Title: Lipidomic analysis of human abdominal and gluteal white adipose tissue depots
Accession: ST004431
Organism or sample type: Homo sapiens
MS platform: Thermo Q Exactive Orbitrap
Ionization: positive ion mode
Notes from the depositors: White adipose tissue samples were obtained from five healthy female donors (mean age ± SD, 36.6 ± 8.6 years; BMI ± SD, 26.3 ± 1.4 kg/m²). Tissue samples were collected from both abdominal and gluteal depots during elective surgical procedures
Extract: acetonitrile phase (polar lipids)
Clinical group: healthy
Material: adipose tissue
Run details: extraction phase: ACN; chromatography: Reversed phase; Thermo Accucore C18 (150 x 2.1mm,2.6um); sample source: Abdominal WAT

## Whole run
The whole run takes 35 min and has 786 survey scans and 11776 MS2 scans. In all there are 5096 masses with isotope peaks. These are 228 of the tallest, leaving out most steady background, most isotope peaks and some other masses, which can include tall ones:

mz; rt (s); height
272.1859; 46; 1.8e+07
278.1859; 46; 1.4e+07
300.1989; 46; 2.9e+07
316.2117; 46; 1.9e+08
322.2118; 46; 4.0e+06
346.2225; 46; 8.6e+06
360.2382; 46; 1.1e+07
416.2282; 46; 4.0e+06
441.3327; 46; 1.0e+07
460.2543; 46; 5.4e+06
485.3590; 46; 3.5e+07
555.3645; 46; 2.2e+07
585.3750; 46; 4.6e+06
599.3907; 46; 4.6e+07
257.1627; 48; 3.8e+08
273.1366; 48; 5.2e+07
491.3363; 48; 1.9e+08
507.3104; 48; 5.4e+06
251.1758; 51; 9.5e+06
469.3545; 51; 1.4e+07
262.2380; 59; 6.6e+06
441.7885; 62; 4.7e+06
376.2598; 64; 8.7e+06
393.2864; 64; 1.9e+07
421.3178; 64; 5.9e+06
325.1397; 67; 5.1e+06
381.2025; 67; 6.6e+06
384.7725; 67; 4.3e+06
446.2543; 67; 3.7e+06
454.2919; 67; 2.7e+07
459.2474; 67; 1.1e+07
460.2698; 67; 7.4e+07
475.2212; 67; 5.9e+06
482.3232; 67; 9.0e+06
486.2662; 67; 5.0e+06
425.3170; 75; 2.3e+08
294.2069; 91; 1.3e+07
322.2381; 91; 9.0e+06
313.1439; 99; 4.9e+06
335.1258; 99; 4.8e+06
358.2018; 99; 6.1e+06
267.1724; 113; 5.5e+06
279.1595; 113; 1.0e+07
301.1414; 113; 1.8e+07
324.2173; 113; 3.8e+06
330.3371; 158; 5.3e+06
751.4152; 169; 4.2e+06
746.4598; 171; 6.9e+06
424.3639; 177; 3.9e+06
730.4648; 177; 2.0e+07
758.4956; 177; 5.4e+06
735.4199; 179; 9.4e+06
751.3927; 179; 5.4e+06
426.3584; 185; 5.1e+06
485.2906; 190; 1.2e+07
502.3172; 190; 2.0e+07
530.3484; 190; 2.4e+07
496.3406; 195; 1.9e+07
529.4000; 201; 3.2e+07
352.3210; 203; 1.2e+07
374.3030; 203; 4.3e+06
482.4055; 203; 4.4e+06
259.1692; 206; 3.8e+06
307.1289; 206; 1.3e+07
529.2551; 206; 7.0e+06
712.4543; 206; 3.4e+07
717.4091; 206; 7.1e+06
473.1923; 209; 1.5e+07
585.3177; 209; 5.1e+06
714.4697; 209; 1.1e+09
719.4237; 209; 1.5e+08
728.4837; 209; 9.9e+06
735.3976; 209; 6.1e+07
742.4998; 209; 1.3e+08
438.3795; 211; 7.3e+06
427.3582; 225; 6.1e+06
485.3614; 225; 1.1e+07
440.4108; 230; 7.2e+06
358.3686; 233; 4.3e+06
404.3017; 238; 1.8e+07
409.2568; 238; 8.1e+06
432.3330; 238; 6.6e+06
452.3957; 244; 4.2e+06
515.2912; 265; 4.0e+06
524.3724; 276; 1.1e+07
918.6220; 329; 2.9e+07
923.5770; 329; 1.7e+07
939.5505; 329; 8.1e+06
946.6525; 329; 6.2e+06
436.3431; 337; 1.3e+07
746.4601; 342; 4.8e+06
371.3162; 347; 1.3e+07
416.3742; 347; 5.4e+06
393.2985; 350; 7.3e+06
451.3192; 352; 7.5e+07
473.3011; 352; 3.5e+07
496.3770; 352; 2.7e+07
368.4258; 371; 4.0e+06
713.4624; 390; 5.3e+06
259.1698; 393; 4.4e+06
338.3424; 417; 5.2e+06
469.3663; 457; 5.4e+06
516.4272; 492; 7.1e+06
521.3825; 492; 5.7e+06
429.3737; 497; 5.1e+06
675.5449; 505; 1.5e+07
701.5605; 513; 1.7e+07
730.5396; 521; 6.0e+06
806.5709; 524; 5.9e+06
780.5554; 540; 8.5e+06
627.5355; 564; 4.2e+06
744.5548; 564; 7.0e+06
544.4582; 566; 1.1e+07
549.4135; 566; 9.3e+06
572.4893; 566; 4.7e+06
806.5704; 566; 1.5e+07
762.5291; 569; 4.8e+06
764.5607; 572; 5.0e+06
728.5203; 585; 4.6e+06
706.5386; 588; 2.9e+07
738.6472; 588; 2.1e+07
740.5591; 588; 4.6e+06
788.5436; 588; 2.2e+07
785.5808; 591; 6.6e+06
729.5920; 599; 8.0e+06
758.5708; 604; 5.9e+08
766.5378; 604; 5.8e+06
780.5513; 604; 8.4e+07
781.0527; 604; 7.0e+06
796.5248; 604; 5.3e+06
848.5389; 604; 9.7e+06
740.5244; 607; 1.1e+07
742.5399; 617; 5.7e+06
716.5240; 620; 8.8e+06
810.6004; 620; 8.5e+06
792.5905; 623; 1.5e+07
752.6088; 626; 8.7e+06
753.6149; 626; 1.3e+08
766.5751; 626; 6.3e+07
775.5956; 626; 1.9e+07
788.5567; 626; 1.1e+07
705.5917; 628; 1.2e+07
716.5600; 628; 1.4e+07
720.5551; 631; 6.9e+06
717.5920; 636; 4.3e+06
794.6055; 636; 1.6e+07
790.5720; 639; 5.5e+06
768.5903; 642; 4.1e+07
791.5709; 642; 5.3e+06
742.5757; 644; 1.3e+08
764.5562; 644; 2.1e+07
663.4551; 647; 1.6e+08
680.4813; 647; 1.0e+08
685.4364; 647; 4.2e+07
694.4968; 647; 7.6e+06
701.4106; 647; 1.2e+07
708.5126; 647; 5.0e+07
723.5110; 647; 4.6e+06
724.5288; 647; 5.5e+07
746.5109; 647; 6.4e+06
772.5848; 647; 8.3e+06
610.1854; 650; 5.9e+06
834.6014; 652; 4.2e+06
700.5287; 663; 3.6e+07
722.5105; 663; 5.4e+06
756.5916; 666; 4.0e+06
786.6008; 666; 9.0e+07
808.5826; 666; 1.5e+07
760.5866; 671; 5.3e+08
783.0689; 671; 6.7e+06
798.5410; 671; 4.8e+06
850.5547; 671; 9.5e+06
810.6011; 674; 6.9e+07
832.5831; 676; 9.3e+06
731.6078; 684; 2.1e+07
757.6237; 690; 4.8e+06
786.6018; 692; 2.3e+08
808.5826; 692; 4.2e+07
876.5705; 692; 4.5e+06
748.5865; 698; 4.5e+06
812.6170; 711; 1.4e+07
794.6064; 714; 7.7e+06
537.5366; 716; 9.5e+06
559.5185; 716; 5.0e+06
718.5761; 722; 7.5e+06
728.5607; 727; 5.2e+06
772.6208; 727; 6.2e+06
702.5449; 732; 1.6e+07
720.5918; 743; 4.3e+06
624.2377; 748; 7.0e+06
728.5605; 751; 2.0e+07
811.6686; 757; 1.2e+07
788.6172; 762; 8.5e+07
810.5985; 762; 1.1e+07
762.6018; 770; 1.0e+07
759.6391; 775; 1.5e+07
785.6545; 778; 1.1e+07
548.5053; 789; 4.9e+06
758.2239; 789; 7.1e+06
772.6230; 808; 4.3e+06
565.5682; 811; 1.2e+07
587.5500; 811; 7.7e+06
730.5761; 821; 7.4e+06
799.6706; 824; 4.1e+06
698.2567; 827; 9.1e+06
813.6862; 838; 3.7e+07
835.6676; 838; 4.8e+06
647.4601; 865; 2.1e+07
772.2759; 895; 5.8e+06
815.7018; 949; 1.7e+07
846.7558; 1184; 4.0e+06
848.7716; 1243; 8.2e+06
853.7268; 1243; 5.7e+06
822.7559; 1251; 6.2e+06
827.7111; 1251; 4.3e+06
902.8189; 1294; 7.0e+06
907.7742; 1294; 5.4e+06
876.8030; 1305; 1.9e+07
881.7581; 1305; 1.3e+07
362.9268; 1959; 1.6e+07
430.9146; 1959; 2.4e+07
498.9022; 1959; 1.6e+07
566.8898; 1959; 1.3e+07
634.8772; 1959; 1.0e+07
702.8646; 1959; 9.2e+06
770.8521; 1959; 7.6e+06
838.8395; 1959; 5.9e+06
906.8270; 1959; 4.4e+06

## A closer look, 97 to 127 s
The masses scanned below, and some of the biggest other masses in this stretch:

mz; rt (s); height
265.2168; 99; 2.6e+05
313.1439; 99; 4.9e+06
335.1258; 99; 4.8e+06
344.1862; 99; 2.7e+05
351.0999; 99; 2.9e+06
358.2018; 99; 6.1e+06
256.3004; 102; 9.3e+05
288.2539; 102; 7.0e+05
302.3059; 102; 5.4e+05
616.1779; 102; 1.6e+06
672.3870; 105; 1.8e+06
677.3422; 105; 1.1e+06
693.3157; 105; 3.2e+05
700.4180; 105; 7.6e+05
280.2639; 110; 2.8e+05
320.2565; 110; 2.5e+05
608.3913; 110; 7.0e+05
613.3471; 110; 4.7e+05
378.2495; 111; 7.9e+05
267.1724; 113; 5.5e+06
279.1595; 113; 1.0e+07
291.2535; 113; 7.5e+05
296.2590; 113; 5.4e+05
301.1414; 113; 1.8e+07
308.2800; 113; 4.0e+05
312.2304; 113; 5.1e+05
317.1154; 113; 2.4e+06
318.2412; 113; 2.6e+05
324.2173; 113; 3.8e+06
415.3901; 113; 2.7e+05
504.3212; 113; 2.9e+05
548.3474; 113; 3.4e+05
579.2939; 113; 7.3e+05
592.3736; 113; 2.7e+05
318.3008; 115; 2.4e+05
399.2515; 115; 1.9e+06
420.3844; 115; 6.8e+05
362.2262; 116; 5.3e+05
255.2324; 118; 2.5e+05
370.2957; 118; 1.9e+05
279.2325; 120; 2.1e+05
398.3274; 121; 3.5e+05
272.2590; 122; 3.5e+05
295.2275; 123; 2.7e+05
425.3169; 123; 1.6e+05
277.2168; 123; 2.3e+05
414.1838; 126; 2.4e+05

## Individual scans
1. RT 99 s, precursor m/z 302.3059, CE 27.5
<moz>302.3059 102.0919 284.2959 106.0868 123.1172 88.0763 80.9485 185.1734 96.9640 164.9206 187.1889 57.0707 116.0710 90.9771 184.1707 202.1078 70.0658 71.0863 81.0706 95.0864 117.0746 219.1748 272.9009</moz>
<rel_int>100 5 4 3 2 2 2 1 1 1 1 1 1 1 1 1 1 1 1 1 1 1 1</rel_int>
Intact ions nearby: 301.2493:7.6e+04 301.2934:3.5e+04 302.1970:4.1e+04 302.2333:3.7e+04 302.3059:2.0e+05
Ion formula C18H40NO2+; adduct and structure open.
Assigned peaks:
57.0707: C4H9+
70.0658: C4H8N+
71.0863: C5H11+
81.0706: C6H9+
88.0763: C4H10NO+
95.0864: C7H11+
102.0919: C5H12NO+
106.0868: C4H12NO2+
123.1172: C9H15+
284.2959: C18H38NO+ (H2O lost)
302.3059: precursor

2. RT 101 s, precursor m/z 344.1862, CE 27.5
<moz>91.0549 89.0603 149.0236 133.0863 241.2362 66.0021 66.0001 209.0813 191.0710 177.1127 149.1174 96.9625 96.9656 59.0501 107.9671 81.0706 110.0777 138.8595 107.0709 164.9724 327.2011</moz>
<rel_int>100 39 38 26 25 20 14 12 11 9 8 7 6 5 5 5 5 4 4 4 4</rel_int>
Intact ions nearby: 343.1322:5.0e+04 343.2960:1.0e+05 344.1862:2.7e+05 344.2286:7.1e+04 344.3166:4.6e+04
Ion formula C20H26NO4+; adduct and structure open.
Assigned peaks:
59.0501: C3H7O+
81.0706: C6H9+
91.0549: C7H7+
107.0709: C4H11O3+
149.0236: C8H5O3+
149.1174: C7H17O3+
191.0710: C11H11O3+
209.0813: C11H13O4+

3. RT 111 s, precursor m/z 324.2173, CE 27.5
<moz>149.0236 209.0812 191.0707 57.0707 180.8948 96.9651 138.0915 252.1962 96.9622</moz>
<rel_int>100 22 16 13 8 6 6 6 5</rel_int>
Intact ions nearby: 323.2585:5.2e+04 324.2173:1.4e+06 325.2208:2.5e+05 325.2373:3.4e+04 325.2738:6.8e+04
Ion C18H30NO4+, likely [M+NH4]+ of C18H26O4; structure open.
Assigned peaks:
57.0707: C4H9+
149.0236: C8H5O3+
209.0812: C11H13O4+
252.1962: C15H26NO2+ (C3H4O2 lost)

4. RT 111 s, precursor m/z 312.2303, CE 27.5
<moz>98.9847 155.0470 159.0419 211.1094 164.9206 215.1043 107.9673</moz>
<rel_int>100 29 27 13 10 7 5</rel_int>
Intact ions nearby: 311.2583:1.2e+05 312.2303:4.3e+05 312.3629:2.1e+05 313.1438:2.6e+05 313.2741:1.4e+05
Ion formula C16H35KNO2+; adduct and structure open. This ion alone may not settle the call.
Assigned peaks:
98.9847: C2H4KO2+
155.0470: C6H12KO2+
211.1094: C10H20KO2+

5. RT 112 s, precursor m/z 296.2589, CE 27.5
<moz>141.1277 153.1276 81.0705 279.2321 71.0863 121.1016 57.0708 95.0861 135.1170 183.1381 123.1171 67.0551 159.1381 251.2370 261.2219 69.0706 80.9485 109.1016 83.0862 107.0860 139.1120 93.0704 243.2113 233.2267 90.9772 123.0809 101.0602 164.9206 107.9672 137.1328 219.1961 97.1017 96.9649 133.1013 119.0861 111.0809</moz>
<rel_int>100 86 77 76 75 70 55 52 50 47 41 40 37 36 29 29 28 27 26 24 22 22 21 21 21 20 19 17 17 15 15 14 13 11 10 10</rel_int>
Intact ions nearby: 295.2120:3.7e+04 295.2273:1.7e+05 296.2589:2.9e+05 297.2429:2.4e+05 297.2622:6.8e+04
Ion formula C18H34NO2+; adduct and structure open.
Assigned peaks:
57.0708: C4H9+
67.0551: C5H7+
69.0706: C5H9+
71.0863: C5H11+
81.0705: C6H9+
83.0862: C6H11+
93.0704: C7H9+
95.0861: C7H11+
97.1017: C7H13+
101.0602: C5H9O2+
107.0860: C8H11+
109.1016: C8H13+
111.0809: C7H11O+
119.0861: C9H11+
121.1016: C9H13+
123.0809: C8H11O+
123.1171: C9H15+
133.1013: C10H13+
135.1170: C10H15+
137.1328: C10H17+
139.1120: C9H15O+
141.1277: C9H17O+
153.1276: C10H17O+
159.1381: C9H19O2+
183.1381: C11H19O2+
233.2267: C17H29+ (CH5NO2 lost)
243.2113: C18H27+ (2 H2O + NH3 lost)
251.2370: C17H31O+ (CH3NO lost)
261.2219: C18H29O+ (H2O + NH3 lost)
279.2321: C18H31O2+ (NH3 lost)

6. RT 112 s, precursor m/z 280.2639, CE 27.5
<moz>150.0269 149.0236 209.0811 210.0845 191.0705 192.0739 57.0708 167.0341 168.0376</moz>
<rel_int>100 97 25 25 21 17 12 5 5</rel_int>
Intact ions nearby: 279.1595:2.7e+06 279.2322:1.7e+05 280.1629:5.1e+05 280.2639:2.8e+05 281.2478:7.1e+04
Ion formula probably C18H34NO+. This scan alone may not settle the call. Some main peaks are unassigned, so the spectrum may be mixed. The spectrum may be mixed.

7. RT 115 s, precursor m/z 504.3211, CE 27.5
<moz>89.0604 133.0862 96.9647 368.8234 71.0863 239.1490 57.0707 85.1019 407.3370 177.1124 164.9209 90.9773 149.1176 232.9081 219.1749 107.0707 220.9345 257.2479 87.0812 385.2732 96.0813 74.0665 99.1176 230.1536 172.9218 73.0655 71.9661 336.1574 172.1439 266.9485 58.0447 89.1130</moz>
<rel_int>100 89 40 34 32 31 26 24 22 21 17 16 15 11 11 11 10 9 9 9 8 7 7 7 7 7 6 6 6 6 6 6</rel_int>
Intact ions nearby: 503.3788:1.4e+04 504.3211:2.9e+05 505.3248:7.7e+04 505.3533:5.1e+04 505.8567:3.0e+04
[M+NH4]+ of C22H46O9S; a weak lead is C12-alkyl-5-ethoxy-sulfate, CCCCCCCCCCCCOCCOCCOCCOCCOCCOS(=O)(=O)O or something close to it.
Assigned peaks:
57.0707: C4H9+
71.0863: C5H11+
73.0655: C4H9O+
85.1019: C6H13+
87.0812: C5H11O+
89.0604: C4H9O2+
99.1176: C7H15+
107.0707: C4H11O3+
133.0862: C6H13O3+
149.1176: C7H17O3+
177.1124: C8H17O4+
219.1749: C15H23O+
239.1490: C10H23O6+
257.2479: C16H33O2+
407.3370: C22H47O6+ (H3NO3S lost)

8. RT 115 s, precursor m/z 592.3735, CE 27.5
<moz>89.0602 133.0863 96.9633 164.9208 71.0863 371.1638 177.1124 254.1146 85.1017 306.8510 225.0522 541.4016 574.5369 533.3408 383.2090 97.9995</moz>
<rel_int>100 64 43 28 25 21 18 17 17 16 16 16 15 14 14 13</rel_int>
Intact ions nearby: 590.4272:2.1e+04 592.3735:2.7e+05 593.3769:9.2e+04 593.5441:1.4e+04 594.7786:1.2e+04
[M+NH4]+ of C26H54O11S; a weak lead is CCCCCCCCCCCCOCCOCCOCCOCCOCCOCCOCCOS(=O)(=O)O or something close to it. This scan alone may not settle the call.
Assigned peaks:
71.0863: C5H11+
85.1017: C6H13+
89.0602: C4H9O2+
97.9995: C4H2O3+•
133.0863: C6H13O3+
177.1124: C8H17O4+
254.1146: C13H18O5+•

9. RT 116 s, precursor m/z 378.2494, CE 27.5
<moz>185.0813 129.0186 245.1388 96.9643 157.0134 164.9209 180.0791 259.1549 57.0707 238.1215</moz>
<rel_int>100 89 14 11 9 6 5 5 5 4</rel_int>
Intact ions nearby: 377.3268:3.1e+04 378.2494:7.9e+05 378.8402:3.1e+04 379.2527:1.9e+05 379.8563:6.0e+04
Likely Tributyl citrate, CCCCOC(=O)CC(O)(CC(=O)OCCCC)C(=O)OCCCC (C18H32O7, [M+NH4]+).
Structure candidates for C18H32O7 [M+NH4]+, most likely first:
Tributyl citrate, CCCCOC(=O)CC(O)(CC(=O)OCCCC)C(=O)OCCCC (73%)
tris(2-methylpropyl) 2-hydroxypropane-1,2,3-tricarboxylate, CC(C)COC(=O)CC(O)(CC(=O)OCC(C)C)C(=O)OCC(C)C (5%)
dibutyl 2-(1-butylperoxyethenyl)-2-hydroxybutanedioate, C=C(OOCCCC)C(O)(CC(=O)OCCCC)C(=O)OCCCC (3%)
not listed (19%)
Assigned peaks:
57.0707: C4H9+ (*CCCC)
129.0186: C5H5O4+
157.0134: C6H5O5+
185.0813: C9H13O4+
245.1388: C12H21O5+ (*C(O)(CC(=O)OCCCC)C(=O)OCCCC)
259.1549: C13H23O5+

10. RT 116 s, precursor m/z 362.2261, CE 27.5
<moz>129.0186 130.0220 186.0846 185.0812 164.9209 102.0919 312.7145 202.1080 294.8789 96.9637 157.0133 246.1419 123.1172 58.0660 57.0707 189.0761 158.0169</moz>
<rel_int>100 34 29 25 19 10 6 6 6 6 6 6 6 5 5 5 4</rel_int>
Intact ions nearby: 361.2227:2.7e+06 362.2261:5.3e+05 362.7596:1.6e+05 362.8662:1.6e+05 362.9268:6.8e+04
Likely Tributyl citrate, CCCCOC(=O)CC(O)(CC(=O)OCCCC)C(=O)OCCCC (C18H32O7, [M+H]+). What was isolated is the M+1 isotope of that ion.

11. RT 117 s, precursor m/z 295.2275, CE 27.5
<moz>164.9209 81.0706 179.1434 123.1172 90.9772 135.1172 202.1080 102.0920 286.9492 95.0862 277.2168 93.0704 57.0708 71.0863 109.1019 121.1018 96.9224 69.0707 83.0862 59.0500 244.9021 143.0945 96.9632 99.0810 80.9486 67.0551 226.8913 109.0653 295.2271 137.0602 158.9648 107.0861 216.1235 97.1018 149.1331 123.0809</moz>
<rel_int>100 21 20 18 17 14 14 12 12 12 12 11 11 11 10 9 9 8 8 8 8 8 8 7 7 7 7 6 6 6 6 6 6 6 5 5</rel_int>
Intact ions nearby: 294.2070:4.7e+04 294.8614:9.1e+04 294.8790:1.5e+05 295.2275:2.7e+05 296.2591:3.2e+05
Ion formula C18H31O3+; adduct and structure open. Some main peaks are unassigned, so the spectrum may be mixed. The spectrum may be mixed.

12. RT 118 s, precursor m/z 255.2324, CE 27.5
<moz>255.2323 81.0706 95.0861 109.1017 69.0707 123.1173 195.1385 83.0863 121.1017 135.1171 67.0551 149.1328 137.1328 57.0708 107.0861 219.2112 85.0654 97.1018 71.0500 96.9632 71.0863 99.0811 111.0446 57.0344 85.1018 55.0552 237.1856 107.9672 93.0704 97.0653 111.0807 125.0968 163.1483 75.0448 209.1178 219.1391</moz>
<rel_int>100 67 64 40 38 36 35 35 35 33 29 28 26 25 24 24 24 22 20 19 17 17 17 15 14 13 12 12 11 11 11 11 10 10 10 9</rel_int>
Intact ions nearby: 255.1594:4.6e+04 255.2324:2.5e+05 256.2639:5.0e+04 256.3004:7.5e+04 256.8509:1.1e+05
Ion formula C16H31O2+; adduct and structure open. Likely class: Fatty Acyls.
Assigned peaks:
55.0552: C4H7+
57.0344: C3H5O+
57.0708: C4H9+
67.0551: C5H7+
69.0707: C5H9+
71.0500: C4H7O+
71.0863: C5H11+
75.0448: C3H7O2+
81.0706: C6H9+
83.0863: C6H11+
85.0654: C5H9O+
85.1018: C6H13+
93.0704: C7H9+
95.0861: C7H11+
97.0653: C6H9O+
97.1018: C7H13+
99.0811: C6H11O+
107.0861: C8H11+
109.1017: C8H13+
111.0807: C7H11O+
121.1017: C9H13+
123.1173: C9H15+
125.0968: C8H13O+
135.1171: C10H15+
137.1328: C10H17+
219.2112: C16H27+ (2 H2O lost)
255.2323: precursor

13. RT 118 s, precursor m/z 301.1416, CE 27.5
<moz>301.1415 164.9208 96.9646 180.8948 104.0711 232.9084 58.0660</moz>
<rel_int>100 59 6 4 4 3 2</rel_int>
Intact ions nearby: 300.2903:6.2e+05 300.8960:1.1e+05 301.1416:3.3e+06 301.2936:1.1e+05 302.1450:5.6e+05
Ion formula C16H22NaO4+; adduct and structure open. This ion alone may not settle the call.

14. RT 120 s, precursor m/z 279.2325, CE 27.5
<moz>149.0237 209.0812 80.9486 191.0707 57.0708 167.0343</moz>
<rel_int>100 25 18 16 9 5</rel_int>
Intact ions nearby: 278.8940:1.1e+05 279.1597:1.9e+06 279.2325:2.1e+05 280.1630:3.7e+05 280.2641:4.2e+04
Ion formula C18H31O2+; adduct and structure open. This scan alone may not settle the call. Some main peaks are unassigned, so the spectrum may be mixed. The spectrum may be mixed.

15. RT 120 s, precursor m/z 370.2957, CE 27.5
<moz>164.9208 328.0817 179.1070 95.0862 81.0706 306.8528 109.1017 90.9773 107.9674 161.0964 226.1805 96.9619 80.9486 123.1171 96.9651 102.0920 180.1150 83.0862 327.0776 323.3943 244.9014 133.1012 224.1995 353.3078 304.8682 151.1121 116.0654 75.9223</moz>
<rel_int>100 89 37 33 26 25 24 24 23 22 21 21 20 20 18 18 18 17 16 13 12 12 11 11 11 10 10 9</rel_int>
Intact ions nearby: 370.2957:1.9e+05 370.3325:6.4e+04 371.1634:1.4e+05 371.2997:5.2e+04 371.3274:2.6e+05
Ion formula probably C21H40NO4+. This spectrum alone may not be enough to confirm it. Some main peaks are unassigned, so the spectrum may be mixed.

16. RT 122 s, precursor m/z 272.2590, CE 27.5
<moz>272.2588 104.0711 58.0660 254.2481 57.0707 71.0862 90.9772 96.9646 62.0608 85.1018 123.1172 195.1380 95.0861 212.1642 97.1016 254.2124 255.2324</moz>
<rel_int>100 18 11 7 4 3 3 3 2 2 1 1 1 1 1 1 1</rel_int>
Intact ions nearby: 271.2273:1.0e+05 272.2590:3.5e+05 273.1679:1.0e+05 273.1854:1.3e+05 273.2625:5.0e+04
Likely 2-(Dodecyldimethylammonio)acetate, CCCCCCCCCCCC[N+](C)(C)CC(=O)[O-] or a close isomer (C16H33NO2, [M+H]+).
Assigned peaks:
57.0707: C4H9+
58.0660: C3H8N+
62.0608: C2H8NO+
71.0862: C5H11+
85.1018: C6H13+
95.0861: C7H11+
97.1016: C7H13+
104.0711: C4H10NO2+
123.1172: C9H15+
254.2481: C16H32NO+ (H2O lost)
255.2324: C16H31O2+ (NH3 lost)
272.2588: precursor

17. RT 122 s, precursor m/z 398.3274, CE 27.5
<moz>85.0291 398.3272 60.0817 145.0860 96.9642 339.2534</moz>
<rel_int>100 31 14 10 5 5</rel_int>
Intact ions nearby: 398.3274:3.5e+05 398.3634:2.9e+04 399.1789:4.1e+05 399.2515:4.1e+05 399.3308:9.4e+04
acylcarnitine; CAR 16:1; C23H43NO4; [M+H]+.
Assigned peaks:
60.0817: C3H10N+
85.0291: C4H5O2+
145.0860: C7H13O3+
339.2534: C20H35O4+ (C3H9N lost)
398.3272: precursor

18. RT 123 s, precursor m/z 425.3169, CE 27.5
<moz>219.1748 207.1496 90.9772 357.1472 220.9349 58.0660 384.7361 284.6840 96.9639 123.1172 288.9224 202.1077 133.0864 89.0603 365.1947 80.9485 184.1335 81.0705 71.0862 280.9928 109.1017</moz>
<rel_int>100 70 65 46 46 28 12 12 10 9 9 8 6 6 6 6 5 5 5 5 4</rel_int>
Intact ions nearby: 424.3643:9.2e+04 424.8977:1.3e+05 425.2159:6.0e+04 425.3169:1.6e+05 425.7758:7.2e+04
Small ions: 133.0864 C6H13O3+, 123.1172 C9H15+, 89.0603 C4H9O2+. No confident formula. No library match. The spectrum may be mixed.

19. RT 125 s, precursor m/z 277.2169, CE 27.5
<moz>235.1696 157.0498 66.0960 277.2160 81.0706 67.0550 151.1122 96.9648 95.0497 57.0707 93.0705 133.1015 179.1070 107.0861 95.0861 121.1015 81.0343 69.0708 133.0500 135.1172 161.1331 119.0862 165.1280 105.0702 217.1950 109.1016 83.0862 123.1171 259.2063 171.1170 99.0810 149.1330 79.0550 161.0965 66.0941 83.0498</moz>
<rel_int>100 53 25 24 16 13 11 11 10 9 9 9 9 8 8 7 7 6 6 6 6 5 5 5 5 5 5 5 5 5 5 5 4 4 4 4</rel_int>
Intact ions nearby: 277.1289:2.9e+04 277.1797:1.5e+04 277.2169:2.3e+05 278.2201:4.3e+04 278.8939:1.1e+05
Ion formula C18H29O2+; adduct and structure open.
Assigned peaks:
57.0707: C4H9+
67.0550: C5H7+
69.0708: C5H9+
79.0550: C6H7+
81.0343: C5H5O+
81.0706: C6H9+
83.0498: C5H7O+
83.0862: C6H11+
93.0705: C7H9+
95.0497: C6H7O+
95.0861: C7H11+
99.0810: C6H11O+
105.0702: C8H9+
107.0861: C8H11+
109.1016: C8H13+
119.0862: C9H11+
121.1015: C9H13+
123.1171: C9H15+
133.1015: C10H13+
135.1172: C10H15+
149.1330: C11H17+
151.1122: C10H15O+
161.0965: C11H13O+
161.1331: C12H17+
165.1280: C11H17O+
179.1070: C11H15O2+ (C7H14 lost)
217.1950: C16H25+ (C2H4O2 lost)
235.1696: C15H23O2+ (C3H6 lost)
259.2063: C18H27O+ (H2O lost)
277.2160: precursor

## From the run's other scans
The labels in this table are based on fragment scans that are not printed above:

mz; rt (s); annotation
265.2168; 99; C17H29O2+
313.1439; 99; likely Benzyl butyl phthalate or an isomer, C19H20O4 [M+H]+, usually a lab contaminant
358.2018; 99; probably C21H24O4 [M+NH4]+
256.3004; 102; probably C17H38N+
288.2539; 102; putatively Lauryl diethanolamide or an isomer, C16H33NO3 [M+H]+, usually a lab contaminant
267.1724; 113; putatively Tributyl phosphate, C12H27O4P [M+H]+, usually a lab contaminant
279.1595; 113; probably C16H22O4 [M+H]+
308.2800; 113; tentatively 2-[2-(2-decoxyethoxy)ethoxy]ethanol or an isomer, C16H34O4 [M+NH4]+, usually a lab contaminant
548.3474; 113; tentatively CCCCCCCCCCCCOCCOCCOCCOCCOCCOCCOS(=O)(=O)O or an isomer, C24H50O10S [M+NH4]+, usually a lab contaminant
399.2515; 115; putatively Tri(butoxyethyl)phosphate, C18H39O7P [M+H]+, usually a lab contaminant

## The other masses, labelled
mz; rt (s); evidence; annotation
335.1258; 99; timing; probably [M+Na]+ of the molecule that gives 313.1439 (likely Benzyl butyl phthalate or an isomer), usually a lab contaminant
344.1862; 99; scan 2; C20H26NO4+
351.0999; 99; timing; probably [M+K]+ of the molecule that gives 313.1439 (likely Benzyl butyl phthalate or an isomer), usually a lab contaminant
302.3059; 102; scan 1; C18H40NO2+
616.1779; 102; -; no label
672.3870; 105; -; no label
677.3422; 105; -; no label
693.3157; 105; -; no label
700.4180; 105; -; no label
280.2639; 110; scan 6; tentatively C18H34NO+ (the spectrum may be mixed)
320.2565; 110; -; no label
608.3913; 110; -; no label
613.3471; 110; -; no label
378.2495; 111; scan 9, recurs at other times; likely Tributyl citrate, C18H32O7 [M+NH4]+, usually a lab contaminant (perhaps background, or a peak's tail)
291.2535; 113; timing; probably [M+H]+ of the molecule that gives 308.2800 (tentatively 2-[2-(2-decoxyethoxy)ethoxy]ethanol or an isomer), usually a lab contaminant
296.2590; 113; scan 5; C18H34NO2+
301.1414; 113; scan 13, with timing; probably [M+Na]+ of the molecule that gives 279.1595 (C16H22O4)
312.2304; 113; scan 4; probably C16H35KNO2+
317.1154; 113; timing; probably [M+K]+ of the molecule that gives 279.1595 (C16H22O4)
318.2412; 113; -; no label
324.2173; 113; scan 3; probably C18H26O4 [M+NH4]+
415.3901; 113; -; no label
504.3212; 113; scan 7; tentatively C12-alkyl-5-ethoxy-sulfate or an isomer, C22H46O9S [M+NH4]+, usually a lab contaminant
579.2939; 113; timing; probably [2M+Na]+ of the molecule that gives 279.1595 (C16H22O4)
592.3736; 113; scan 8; tentatively CCCCCCCCCCCCOCCOCCOCCOCCOCCOCCOCCOS(=O)(=O)O or an isomer, C26H54O11S [M+NH4]+, usually a lab contaminant
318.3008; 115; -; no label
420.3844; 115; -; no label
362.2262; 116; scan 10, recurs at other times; perhaps an isotope peak of C18H33O7+ (perhaps background, or a peak's tail)
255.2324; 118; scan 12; C16H31O2+
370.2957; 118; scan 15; tentatively C21H40NO4+ (the spectrum may be mixed)
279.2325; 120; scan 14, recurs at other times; probably C18H31O2+ (the spectrum may be mixed) (perhaps background, or a peak's tail)
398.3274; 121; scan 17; CAR 16:1, C23H43NO4 [M+H]+
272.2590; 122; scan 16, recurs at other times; likely 2-(Dodecyldimethylammonio)acetate or an isomer, C16H33NO2 [M+H]+, usually a lab contaminant (perhaps background, or a peak's tail)
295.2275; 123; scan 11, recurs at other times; probably C18H31O3+ (the spectrum may be mixed) (perhaps background, or a peak's tail)
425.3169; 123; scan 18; no label
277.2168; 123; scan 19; C18H29O2+
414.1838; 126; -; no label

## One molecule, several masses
- At 99 s, 3 masses probably come from one molecule, likely Benzyl butyl phthalate or an isomer (C19H20O4), usually a lab contaminant: 313.1439 [M+H]+, 335.1258 [M+Na]+ and 351.0999 [M+K]+.
- At 113 s, 2 masses probably come from one molecule, tentatively 2-[2-(2-decoxyethoxy)ethoxy]ethanol or an isomer (C16H34O4), usually a lab contaminant: 308.2800 [M+NH4]+ and 291.2535 [M+H]+.
- At 113 s, 4 masses probably come from one molecule, C16H22O4: 279.1595 [M+H]+, 301.1414 [M+Na]+, 317.1154 [M+K]+ and 579.2939 [2M+Na]+.